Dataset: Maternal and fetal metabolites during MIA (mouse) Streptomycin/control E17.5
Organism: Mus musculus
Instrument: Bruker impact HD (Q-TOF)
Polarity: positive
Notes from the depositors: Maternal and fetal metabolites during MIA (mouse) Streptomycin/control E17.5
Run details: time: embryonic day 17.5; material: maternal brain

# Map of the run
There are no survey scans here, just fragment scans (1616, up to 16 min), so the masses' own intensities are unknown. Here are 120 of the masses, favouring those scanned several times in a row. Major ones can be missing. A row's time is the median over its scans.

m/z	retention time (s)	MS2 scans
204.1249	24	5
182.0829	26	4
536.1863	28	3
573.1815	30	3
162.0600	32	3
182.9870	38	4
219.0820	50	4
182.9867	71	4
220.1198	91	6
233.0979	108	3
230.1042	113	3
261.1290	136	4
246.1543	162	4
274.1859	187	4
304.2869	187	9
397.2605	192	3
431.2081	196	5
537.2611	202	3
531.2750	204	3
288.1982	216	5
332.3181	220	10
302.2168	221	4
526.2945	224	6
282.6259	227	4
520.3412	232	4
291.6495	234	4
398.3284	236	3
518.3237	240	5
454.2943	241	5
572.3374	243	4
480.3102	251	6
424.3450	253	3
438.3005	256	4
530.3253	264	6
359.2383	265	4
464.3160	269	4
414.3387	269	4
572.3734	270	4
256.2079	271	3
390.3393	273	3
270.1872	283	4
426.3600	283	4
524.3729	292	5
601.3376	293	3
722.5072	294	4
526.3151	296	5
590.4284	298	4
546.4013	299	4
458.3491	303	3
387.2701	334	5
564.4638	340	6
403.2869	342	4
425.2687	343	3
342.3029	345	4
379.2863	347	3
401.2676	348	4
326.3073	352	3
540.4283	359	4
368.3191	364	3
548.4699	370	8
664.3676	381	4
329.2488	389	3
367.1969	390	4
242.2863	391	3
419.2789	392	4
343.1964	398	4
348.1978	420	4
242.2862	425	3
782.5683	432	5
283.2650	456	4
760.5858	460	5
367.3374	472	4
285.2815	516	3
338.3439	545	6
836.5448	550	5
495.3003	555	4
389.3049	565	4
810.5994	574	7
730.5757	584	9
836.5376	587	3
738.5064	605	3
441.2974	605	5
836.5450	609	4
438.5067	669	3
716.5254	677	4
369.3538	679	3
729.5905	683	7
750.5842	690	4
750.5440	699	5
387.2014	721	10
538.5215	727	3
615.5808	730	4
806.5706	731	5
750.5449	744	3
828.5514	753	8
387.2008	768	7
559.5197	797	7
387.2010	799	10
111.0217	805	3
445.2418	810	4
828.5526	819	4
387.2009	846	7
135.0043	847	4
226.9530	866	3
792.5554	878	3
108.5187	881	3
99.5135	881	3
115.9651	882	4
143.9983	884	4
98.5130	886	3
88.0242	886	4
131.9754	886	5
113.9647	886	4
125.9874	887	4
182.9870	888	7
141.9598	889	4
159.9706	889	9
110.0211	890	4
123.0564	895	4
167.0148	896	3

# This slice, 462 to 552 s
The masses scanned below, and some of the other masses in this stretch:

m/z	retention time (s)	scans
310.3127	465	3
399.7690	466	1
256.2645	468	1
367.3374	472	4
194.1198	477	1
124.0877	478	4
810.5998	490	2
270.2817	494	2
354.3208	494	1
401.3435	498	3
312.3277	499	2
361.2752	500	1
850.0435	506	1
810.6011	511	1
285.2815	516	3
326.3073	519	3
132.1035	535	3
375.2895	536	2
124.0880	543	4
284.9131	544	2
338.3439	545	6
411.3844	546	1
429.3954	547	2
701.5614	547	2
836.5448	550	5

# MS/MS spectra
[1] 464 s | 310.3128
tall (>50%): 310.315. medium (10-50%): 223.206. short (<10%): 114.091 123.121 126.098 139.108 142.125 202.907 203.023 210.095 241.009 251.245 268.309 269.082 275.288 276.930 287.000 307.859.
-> Ion formula probably C20H40NO+. A better scan would help confirm this.

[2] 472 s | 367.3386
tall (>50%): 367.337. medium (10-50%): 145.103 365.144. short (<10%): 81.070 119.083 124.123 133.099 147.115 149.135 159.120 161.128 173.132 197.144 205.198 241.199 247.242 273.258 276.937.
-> Ion formula C27H43+; adduct and structure open. A better scan would help confirm this.

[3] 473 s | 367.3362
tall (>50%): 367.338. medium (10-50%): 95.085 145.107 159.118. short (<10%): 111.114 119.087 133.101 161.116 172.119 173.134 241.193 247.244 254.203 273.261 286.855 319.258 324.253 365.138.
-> Ion formula C27H43+; adduct and structure open. A better scan would help confirm this.

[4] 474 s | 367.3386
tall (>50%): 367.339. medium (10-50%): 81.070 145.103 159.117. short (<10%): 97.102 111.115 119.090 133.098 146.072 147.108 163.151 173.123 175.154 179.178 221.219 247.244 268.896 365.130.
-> Ion formula C27H43+; adduct and structure open. A better scan would help confirm this.

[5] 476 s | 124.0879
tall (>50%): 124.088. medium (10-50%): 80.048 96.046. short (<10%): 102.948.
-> Ion formula probably C6H10N3+. A better scan would help confirm this.

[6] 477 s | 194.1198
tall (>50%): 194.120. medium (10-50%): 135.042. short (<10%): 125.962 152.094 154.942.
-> Ion formula C11H16NO2+; adduct and structure open. A better scan would help confirm this.

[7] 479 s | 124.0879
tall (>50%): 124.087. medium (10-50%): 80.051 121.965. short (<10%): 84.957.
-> Ion formula probably C6H10N3+. A better scan would help confirm this.

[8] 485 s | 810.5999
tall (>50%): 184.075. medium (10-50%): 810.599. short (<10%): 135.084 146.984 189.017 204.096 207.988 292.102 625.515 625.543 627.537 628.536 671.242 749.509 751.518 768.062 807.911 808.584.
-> Ion C46H85NO8P+, likely [M+H]+ of C46H84NO8P; structure open. A better scan would help confirm this.
Peak formulas, by exact mass:
- m/z 184.075 C5H15NO4P+
- m/z 628.536 C40H70NO4+ (loss of C6H15O4P)
- m/z 810.599 C46H85NO8P+ precursor

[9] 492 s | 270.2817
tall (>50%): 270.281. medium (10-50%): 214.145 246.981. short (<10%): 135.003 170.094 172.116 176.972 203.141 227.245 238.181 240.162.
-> Ion formula probably C17H36NO+. A better scan would help confirm this.

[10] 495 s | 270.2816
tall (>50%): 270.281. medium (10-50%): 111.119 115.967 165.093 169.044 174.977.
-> Ion formula probably C17H36NO+. A better scan would help confirm this.

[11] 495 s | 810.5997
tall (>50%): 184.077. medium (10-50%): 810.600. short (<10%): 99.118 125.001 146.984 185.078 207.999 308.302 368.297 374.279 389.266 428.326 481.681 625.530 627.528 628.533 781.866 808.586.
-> Ion C46H85NO8P+, likely [M+H]+ of C46H84NO8P; structure open.
Peak formulas, by exact mass:
- m/z 184.077 C12H10NO+
- m/z 625.530 C41H69O4+
- m/z 628.533 C40H70NO4+ (loss of C6H15O4P)
- m/z 810.600 C46H85NO8P+ precursor

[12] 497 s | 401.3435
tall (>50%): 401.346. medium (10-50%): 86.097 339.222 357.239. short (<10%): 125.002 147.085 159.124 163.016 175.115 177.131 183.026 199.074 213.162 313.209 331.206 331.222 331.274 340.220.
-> By mass alone: 159.124 C6H15N4O+, 86.097 C5H12N+. No formula scored well. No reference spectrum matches.

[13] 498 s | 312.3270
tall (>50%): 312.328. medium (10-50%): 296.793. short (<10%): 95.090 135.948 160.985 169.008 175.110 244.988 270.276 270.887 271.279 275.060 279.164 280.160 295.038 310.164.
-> Ion formula probably C20H42NO+. A better scan would help confirm this.

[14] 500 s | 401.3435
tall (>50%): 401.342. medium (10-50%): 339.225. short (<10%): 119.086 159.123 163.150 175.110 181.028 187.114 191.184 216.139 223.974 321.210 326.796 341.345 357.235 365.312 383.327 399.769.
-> Ion formula probably C27H45O2+.

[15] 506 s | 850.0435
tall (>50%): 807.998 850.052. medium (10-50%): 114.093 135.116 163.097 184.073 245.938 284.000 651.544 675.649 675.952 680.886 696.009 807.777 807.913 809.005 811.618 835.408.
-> Losses from the precursor: C3H6 to 807.998. By mass alone: 114.093 C6H12NO+. No formula scored well. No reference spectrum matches.

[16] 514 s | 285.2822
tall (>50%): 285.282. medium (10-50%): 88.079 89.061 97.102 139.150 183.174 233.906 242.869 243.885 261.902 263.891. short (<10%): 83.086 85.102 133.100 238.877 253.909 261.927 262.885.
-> Ion formula probably C18H37O2+. A better scan would help confirm this.

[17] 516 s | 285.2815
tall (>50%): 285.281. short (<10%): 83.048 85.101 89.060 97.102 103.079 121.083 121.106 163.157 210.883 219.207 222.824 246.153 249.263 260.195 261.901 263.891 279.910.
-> Ion formula C18H37O2+; adduct and structure open. A better scan would help confirm this.

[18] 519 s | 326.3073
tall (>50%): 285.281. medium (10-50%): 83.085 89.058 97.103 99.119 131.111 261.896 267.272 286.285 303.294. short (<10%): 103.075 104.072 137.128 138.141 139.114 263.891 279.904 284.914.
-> Ion formula probably C20H40NO2+.
Peak formulas, by exact mass:
- m/z 83.085 C6H11+
- m/z 97.103 C7H13+
- m/z 99.119 C7H15+
- m/z 104.072 C4H10NO2+
- m/z 267.272 C18H35O+ (loss of C2H5NO)
- m/z 285.281 C18H37O2+ (loss of C2H3N)

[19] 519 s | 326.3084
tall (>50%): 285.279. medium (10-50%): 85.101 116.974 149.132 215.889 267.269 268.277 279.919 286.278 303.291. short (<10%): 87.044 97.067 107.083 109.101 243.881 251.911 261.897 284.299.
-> Ion formula probably C20H40NO2+.
Peak formulas, by exact mass:
- m/z 85.101 C6H13+
- m/z 87.044 C4H7O2+
- m/z 97.067 C6H9O+
- m/z 267.269 C18H35O+ (loss of C2H5NO)
- m/z 284.299 C18H38NO+ (loss of C2H2O)
- m/z 285.279 C18H37O2+ (loss of C2H3N)
- m/z 286.278 C17H36NO2+ (loss of C3H4)

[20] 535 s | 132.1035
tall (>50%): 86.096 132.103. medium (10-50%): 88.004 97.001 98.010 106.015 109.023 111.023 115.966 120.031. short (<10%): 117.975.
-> Ion C6H14NO2+, likely [M+H]+ of C6H13NO2; structure open. Much of the strong signal is not assigned to this ion.

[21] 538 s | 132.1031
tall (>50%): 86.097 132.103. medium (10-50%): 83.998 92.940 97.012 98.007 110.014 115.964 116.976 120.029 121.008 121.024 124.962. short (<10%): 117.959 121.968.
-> Ion formula C6H14NO2+; adduct and structure open. A better scan would help confirm this.

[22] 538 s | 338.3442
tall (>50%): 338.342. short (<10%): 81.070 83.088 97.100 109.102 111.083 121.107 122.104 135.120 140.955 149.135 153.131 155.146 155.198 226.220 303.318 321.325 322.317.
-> Ion formula probably C22H44NO+.

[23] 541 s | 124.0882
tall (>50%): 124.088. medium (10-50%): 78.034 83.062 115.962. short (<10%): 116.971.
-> Ion formula probably C6H10N3+. A better scan would help confirm this.
Peak formulas, by exact mass:
- m/z 78.034 C5H4N+ (loss of CH6N2)
- m/z 83.062 C4H7N2+ (loss of C2H3N)
- m/z 124.088 C6H10N3+ precursor

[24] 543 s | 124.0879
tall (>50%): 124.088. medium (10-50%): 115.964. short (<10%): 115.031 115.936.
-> Ion formula C6H10N3+; adduct and structure open. A better scan would help confirm this.

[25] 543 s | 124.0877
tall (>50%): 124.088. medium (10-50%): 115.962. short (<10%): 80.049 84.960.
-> Ion C6H10N3+, likely [M+H]+ of C6H9N3; structure open.

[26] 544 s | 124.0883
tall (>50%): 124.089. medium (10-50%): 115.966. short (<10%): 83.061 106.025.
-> Ion formula probably C6H10N3+. A better scan would help confirm this.

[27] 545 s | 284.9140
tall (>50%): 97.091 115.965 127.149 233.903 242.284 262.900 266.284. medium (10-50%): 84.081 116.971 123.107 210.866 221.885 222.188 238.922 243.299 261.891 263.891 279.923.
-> By mass alone: 84.081 C5H10N+. No formula scored well. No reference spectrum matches.

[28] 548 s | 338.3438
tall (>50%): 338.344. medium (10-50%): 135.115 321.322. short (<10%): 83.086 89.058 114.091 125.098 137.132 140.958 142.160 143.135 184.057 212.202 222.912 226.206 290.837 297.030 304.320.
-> Ion formula C22H44NO+; adduct and structure open. A better scan would help confirm this.

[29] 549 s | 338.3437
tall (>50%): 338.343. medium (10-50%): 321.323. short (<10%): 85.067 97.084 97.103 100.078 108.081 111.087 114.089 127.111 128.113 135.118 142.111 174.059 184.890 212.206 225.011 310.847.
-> Ion formula probably C22H44NO+.

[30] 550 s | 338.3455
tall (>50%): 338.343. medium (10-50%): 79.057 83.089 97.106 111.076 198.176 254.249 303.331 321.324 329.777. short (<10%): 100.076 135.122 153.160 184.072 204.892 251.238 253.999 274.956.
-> No formula scored well. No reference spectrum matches.

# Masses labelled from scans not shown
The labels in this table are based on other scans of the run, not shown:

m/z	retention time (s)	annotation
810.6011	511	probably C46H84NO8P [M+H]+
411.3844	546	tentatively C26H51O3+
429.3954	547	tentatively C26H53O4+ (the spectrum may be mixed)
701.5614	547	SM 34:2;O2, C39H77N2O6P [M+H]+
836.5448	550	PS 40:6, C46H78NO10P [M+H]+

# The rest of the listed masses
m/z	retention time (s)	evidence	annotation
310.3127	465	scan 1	tentatively C20H40NO+
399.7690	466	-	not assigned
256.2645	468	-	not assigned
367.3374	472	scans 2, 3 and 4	probably C27H43+
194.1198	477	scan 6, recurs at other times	probably C11H16NO2+ (perhaps background, or a peak's tail)
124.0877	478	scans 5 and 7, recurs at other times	tentatively C6H10N3+ (perhaps background, or a peak's tail)
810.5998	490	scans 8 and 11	probably C46H84NO8P [M+H]+
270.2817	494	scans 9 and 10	tentatively C17H36NO+
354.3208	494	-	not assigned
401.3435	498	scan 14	tentatively C27H45O2+
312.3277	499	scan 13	tentatively C20H42NO+
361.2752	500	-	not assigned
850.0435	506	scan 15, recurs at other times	not assigned (perhaps background, or a peak's tail)
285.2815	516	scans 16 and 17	tentatively C18H37O2+
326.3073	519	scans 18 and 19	tentatively C20H40NO2+
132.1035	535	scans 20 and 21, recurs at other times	probably C6H13NO2 [M+H]+ (the spectrum may be mixed) (perhaps background, or a peak's tail)
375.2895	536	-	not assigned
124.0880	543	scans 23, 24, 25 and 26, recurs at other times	probably C6H9N3 [M+H]+ (perhaps background, or a peak's tail)
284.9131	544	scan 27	not assigned
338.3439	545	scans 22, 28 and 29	tentatively C22H44NO+